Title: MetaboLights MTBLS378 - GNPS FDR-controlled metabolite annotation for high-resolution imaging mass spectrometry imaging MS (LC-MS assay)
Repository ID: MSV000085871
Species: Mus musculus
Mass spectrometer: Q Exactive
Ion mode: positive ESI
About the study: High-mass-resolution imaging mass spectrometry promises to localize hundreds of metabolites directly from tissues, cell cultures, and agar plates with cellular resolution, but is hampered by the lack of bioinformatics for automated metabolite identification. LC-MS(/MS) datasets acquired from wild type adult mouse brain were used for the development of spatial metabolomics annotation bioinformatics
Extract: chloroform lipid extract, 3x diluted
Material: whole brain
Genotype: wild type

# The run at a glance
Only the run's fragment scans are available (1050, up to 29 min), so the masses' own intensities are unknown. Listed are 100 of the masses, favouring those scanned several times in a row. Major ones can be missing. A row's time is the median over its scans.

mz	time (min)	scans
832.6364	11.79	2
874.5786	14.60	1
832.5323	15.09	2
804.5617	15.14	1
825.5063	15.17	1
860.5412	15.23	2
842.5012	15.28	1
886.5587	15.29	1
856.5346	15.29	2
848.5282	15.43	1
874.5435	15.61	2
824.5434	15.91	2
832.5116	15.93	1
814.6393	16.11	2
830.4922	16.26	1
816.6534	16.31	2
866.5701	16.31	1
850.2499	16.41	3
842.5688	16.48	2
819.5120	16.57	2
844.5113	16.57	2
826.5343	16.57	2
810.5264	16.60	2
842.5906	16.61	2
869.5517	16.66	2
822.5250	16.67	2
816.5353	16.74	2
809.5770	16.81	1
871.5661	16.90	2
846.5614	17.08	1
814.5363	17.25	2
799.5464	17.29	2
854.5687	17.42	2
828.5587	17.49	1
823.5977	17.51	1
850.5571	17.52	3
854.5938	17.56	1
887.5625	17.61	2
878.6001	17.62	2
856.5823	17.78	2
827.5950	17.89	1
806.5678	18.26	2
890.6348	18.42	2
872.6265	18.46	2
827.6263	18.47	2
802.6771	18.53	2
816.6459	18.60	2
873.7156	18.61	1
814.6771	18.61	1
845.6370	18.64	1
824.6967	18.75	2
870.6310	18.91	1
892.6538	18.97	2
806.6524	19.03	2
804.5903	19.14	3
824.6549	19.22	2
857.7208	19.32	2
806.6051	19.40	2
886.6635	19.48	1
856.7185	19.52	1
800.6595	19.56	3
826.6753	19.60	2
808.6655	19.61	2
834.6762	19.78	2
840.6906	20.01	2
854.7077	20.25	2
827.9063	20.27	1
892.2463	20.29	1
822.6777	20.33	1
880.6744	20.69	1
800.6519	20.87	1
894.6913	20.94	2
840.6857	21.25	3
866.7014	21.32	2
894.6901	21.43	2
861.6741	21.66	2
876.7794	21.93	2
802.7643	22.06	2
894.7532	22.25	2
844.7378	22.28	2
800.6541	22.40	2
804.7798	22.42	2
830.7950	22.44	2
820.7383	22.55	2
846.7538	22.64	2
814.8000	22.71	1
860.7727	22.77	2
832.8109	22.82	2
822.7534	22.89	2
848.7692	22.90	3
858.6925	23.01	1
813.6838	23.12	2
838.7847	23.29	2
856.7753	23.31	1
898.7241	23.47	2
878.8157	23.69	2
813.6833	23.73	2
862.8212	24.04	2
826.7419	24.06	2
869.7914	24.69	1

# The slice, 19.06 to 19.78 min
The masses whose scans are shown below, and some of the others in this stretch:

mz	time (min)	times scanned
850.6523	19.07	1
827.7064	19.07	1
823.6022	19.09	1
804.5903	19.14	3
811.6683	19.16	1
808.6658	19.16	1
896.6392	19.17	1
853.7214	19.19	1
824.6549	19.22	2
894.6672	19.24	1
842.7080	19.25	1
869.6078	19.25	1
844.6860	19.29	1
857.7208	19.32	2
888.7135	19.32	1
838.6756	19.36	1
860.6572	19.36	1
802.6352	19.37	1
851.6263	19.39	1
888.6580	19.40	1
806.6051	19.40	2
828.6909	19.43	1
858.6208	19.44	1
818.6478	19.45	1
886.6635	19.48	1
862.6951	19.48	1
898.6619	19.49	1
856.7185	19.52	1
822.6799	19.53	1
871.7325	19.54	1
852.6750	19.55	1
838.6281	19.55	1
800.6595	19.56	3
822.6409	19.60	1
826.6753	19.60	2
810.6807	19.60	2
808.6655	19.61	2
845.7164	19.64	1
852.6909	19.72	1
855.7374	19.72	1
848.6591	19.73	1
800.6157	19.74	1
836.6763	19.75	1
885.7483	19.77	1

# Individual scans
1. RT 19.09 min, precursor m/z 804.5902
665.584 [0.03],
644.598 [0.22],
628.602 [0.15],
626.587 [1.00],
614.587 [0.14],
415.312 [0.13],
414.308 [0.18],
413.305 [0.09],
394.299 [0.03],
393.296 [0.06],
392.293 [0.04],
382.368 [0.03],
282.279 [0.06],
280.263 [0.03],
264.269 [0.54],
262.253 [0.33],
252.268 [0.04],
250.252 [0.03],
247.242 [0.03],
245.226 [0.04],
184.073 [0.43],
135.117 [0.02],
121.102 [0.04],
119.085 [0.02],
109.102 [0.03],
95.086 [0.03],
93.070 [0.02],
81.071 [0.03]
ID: Ion formula probably C47H83NO7P+. Another ion of the same compound would help confirm this.
Fragment ions:
  m/z 644.598 C42H78NO3+ loss of C5H5O4P
  m/z 628.602 C42H78NO2+ loss of C5H5O5P
  m/z 626.587 C42H76NO2+ loss of C5H7O5P
  m/z 614.587 C41H76NO2+ loss of C6H7O5P
  m/z 413.305 C27H41O3+
  m/z 392.293 C20H43NO4P+
  m/z 282.279 C18H36NO+
  m/z 264.269 C18H34N+
  m/z 262.253 C18H32N+
  m/z 252.268 C17H34N+

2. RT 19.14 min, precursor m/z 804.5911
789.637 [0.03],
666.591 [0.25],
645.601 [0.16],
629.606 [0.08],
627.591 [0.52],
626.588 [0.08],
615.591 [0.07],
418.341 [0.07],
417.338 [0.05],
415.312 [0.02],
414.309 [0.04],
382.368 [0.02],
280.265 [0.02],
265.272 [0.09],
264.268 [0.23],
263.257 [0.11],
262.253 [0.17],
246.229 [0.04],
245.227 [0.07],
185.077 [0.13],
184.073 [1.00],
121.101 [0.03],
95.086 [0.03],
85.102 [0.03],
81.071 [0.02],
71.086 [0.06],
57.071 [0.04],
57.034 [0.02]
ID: Ion formula probably C47H83NO7P+. This scan alone may not settle the call.
Fragment ions:
  m/z 626.588 C42H76NO2+ loss of C5H7O5P
  m/z 264.268 C18H34N+
  m/z 262.253 C18H32N+
  m/z 245.227 C18H29+
  m/z 71.086 C5H11+
  m/z 57.071 C4H9+

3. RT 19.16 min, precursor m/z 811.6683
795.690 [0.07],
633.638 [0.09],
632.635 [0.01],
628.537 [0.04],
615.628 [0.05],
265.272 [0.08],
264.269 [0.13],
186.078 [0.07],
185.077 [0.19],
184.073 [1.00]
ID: Level 3: SM 42:3;O2 | C47H91N2O6P | [M+H]+.
Fragment ions:
  m/z 264.269 C18H34N+

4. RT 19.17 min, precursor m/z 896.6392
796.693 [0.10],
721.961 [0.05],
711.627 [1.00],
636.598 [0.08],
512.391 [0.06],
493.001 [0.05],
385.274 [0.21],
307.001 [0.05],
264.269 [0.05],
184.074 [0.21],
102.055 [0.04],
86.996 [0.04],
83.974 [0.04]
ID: Lipid: PS 44:4 (C50H90NO10P, [M+H]+).
Fragment ions:
  m/z 711.627 C47H83O4+ loss of C3H8NO6P
  m/z 385.274 C25H37O3+
  m/z 307.001 C13H8O7P+
  m/z 102.055 C4H8NO2+

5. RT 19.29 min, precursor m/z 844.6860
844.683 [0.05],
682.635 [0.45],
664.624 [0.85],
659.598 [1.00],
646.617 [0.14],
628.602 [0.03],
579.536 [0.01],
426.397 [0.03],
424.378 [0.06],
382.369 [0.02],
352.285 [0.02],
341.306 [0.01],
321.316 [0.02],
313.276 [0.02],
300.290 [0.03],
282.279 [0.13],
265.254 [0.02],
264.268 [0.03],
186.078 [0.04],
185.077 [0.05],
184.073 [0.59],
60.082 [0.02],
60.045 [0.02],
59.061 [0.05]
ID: Losses from the precursor: C6H10O5 to 682.635, C6H12O6 to 664.624.

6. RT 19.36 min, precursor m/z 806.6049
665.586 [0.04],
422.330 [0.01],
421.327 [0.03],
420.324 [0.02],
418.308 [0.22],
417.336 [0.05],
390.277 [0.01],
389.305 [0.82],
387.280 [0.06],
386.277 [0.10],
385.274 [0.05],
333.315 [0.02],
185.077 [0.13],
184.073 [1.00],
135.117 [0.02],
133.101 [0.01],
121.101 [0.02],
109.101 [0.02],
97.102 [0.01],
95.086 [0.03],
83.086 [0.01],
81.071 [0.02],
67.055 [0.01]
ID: Ion formula probably C47H85NO7P+.
Fragment ions:
  m/z 665.586 C45H77O3+ loss of C2H8NO4P
  m/z 418.308 C22H45NO4P+
  m/z 417.336 C27H45O3+
  m/z 389.305 C25H41O3+
  m/z 385.274 C25H37O3+

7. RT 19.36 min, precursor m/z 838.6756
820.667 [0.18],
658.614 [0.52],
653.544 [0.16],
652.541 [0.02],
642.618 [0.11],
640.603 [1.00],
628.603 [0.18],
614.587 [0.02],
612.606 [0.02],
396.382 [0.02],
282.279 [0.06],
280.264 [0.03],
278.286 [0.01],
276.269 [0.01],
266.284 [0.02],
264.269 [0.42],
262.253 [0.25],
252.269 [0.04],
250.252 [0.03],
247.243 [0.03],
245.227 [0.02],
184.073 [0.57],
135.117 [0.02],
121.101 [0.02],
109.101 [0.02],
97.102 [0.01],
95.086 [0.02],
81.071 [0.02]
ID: Losses from the precursor: H2O to 820.667, C6H12O6 to 658.614. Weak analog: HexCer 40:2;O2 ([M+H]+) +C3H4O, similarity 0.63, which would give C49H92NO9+.

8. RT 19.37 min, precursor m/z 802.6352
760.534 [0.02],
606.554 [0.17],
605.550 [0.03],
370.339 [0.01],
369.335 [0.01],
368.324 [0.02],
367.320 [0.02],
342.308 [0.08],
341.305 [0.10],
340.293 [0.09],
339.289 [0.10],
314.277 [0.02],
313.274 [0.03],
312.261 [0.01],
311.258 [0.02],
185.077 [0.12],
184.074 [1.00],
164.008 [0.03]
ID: Ion formula probably C45H89NO8P+. Likely class: Glycerophospholipids.
Fragment ions:
  m/z 341.305 C21H41O3+
  m/z 339.289 C21H39O3+

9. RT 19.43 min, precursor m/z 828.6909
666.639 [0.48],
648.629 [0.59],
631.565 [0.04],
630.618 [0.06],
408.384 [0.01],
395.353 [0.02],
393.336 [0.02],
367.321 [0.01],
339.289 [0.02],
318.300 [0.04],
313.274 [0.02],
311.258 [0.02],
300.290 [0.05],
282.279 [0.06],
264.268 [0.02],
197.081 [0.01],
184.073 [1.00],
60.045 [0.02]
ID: Losses from the precursor: C6H10O5 to 666.639, C6H12O6 to 648.629.

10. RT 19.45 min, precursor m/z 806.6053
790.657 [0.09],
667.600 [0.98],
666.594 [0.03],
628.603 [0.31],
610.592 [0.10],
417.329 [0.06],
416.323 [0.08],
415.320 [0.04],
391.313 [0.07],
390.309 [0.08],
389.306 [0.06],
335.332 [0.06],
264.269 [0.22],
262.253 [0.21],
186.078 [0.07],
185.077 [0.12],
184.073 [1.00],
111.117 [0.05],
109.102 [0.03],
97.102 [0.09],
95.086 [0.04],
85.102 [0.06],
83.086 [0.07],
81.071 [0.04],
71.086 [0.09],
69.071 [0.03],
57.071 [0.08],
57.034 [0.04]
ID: Ion formula probably C47H85NO7P+.
Fragment ions:
  m/z 667.600 C45H79O3+ loss of C2H6NO4P
  m/z 628.603 C42H78NO2+ loss of C5H7O5P
  m/z 610.592 C42H76NO+ loss of C5H9O6P
  m/z 389.306 C25H41O3+
  m/z 335.332 C23H43O+
  m/z 264.269 C18H34N+
  m/z 262.253 C18H32N+
  m/z 111.117 C8H15+
  m/z 97.102 C7H13+
  m/z 85.102 C6H13+
  m/z 83.086 C6H11+
  m/z 71.086 C5H11+

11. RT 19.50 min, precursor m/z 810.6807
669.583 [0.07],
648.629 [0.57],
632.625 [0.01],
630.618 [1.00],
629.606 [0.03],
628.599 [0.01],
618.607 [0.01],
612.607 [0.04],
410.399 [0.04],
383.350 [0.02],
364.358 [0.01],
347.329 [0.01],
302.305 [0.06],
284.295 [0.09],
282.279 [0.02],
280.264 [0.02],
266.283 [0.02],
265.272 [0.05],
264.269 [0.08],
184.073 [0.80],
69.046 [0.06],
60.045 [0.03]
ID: Losses from the precursor: C6H10O5 to 648.629, C6H12O6 to 630.618.

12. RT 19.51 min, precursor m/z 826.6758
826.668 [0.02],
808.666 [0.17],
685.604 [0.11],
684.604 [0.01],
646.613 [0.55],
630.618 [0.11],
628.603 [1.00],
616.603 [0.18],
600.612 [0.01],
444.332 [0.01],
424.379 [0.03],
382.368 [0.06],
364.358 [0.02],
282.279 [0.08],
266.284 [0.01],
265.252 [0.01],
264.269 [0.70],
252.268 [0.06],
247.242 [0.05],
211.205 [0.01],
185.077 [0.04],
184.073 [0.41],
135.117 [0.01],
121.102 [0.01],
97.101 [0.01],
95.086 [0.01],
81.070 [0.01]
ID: Losses from the precursor: H2O to 808.666, C6H12O6 to 646.613. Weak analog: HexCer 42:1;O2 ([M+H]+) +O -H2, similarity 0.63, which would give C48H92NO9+.

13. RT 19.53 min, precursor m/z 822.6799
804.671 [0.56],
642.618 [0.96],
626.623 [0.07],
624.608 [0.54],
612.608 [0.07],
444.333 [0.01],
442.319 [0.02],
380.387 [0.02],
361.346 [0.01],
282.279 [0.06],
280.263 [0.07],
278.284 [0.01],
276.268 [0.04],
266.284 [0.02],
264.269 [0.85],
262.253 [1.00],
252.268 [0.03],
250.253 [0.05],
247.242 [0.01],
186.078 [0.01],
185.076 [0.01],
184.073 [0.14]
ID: Level 3: HexCer 43:3;O2 | C49H91NO8 | [M+H]+.
Fragment ions:
  m/z 804.671 C49H90NO7+ loss of H2O
  m/z 642.618 C43H80NO2+ loss of C6H12O6
  m/z 626.623 C43H80NO+ loss of C6H12O7
  m/z 624.608 C43H78NO+ loss of C6H14O7
  m/z 612.608 C42H78NO+
  m/z 282.279 C18H36NO+
  m/z 280.263 C18H34NO+
  m/z 264.269 C18H34N+
  m/z 262.253 C18H32N+
  m/z 250.253 C17H32N+

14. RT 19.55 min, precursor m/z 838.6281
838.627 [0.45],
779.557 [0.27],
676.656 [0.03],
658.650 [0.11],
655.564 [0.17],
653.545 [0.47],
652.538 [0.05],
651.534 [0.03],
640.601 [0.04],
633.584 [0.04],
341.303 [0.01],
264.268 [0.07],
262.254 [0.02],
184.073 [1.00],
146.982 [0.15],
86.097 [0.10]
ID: Composition C46H90NNaO8P+; not identified further. Likely class: Glycerophospholipids. Another ion of the same compound would help confirm this.
Fragment ions:
  m/z 838.627 precursor
  m/z 779.557 C43H81NaO8P+ loss of C3H9N
  m/z 658.650 C44H84NO2+ loss of C2H6NaO6P
  m/z 652.538 C37H76NNaO4P+ loss of C9H14O4
  m/z 264.268 C18H34N+
  m/z 146.982 C2H5NaO4P+
  m/z 86.097 C5H12N+

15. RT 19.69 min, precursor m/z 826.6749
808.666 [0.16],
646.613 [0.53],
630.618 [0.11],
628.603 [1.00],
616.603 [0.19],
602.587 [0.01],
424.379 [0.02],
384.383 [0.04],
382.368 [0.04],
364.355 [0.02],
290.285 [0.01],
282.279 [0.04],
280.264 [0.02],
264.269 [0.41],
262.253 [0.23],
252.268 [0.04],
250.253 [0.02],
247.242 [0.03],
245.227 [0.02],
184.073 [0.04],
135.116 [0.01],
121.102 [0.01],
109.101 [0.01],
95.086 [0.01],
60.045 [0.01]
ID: Ion C48H92NO9+, likely [M+H]+ of C48H91NO9; structure open.
Fragment ions:
  m/z 808.666 C48H90NO8+ loss of H2O
  m/z 646.613 C42H80NO3+ loss of C6H12O6
  m/z 630.618 C42H80NO2+ loss of C6H12O7
  m/z 628.603 C42H78NO2+ loss of C6H14O7
  m/z 616.603 C41H78NO2+
  m/z 282.279 C18H36NO+
  m/z 264.269 C18H34N+
  m/z 262.253 C18H32N+
  m/z 252.268 C17H34N+

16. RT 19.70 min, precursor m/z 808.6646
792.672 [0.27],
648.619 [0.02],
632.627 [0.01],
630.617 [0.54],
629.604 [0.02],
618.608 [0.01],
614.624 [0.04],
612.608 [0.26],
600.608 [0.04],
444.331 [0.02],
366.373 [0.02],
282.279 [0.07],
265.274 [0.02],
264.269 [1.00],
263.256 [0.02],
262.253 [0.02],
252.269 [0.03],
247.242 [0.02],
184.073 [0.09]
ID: Comes out with scan 15, and the two masses fit one molecule, C48H91NO9, as [M+H]+ there and [M+H-H2O]+ here. Without that clue: The fragments point to hexosylceramide: HexCer 18:1;O2/24:2, C48H89NO8, [M+H]+.
Fragment ions:
  m/z 630.617 C42H80NO2+ loss of C6H10O6
  m/z 612.608 C42H78NO+ loss of C6H12O7
  m/z 600.608 C41H78NO+
  m/z 282.279 C18H36NO+
  m/z 264.269 C18H34N+

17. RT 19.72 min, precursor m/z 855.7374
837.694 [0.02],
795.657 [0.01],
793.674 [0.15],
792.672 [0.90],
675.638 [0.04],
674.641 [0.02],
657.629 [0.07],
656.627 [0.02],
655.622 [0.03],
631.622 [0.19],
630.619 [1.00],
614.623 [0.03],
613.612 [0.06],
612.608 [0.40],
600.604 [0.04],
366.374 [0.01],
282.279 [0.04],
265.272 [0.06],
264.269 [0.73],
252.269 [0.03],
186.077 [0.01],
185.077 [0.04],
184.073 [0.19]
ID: Ion C50H99N2O8+, likely [M+NH4]+ of C50H95NO8; structure open.
Fragment ions:
  m/z 792.672 C48H90NO7+
  m/z 630.619 C42H80NO2+
  m/z 282.279 C18H36NO+
  m/z 264.269 C18H34N+

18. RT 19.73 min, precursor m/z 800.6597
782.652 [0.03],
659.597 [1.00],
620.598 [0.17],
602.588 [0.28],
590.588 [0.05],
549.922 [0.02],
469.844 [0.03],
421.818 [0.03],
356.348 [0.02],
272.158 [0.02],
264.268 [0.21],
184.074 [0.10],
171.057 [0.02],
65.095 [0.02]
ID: Probably HexCer 40:1;O3, C46H89NO9, as [M+H]+. This scan alone may not settle the call.
Fragment ions:
  m/z 659.597 C43H79O4+
  m/z 620.598 C40H78NO3+ loss of C6H12O6
  m/z 602.588 C40H76NO2+ loss of C6H14O7
  m/z 590.588 C39H76NO2+
  m/z 264.268 C18H34N+

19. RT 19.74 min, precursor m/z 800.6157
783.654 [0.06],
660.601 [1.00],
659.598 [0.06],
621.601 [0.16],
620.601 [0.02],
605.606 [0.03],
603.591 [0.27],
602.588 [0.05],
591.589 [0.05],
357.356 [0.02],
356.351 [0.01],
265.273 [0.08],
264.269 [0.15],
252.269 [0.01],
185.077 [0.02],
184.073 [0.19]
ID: Composition C45H87NO8P+; not identified further.

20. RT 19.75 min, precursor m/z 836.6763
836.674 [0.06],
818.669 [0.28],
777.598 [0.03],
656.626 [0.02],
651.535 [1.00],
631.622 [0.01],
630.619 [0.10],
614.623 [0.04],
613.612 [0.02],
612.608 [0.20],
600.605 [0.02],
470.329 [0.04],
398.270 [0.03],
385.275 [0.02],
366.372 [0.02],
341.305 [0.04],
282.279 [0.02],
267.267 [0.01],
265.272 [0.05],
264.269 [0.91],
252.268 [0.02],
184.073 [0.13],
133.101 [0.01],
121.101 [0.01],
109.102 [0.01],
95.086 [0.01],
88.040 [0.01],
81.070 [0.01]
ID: Ion formula probably C53H90NO6+.
Fragment ions:
  m/z 836.674 precursor
  m/z 651.535 C43H71O4+ loss of C10H19NO2
  m/z 630.619 C42H80NO2+
  m/z 614.623 C42H80NO+
  m/z 612.608 C42H78NO+
  m/z 264.269 C18H34N+

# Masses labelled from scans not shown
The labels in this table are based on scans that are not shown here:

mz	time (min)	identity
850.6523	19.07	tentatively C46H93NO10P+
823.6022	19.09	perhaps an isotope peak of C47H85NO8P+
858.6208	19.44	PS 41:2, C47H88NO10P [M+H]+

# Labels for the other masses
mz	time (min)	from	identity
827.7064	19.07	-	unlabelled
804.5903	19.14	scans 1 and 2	tentatively C47H83NO7P+
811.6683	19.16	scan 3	SM 42:3;O2, C47H91N2O6P [M+H]+
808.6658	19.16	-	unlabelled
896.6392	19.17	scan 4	PS 44:4, C50H90NO10P [M+H]+
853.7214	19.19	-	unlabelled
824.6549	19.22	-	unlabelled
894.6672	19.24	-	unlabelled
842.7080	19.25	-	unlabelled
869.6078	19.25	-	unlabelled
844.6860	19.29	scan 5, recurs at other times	unlabelled (perhaps background, or a peak's tail)
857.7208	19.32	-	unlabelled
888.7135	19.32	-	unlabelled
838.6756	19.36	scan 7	unlabelled
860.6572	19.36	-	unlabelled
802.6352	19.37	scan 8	tentatively C45H89NO8P+
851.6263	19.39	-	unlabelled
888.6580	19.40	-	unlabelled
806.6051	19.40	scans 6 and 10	tentatively C47H85NO7P+
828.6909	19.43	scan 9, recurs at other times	unlabelled (perhaps background, or a peak's tail)
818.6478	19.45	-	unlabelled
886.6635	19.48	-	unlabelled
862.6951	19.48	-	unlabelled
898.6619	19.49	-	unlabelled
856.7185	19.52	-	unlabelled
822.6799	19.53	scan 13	HexCer 43:3;O2, C49H91NO8 [M+H]+
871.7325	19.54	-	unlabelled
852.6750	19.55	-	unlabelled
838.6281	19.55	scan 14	probably C46H90NNaO8P+
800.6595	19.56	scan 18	likely HexCer 40:1;O3, C46H89NO9 [M+H]+
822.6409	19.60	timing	probably [M+Na]+ of the molecule that gives 800.6595 (likely HexCer 40:1;O3)
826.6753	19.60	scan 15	probably C48H91NO9 [M+H]+
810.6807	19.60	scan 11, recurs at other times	unlabelled (perhaps background, or a peak's tail)
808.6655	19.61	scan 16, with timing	HexCer 18:1;O2/24:2, C48H89NO8 [M+H]+, though it may just be [M+H-H2O]+ of the molecule that gives 826.6753 (C48H91NO9)
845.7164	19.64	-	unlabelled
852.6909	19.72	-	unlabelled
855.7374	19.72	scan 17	probably C50H95NO8 [M+NH4]+
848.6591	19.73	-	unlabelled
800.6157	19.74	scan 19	probably C45H87NO8P+
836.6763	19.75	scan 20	tentatively C53H90NO6+
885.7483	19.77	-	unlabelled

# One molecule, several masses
- At 19.56 min, 2 masses probably come from one molecule, likely HexCer 40:1;O3 (C46H89NO9): 800.6595 [M+H]+ and 822.6409 [M+Na]+.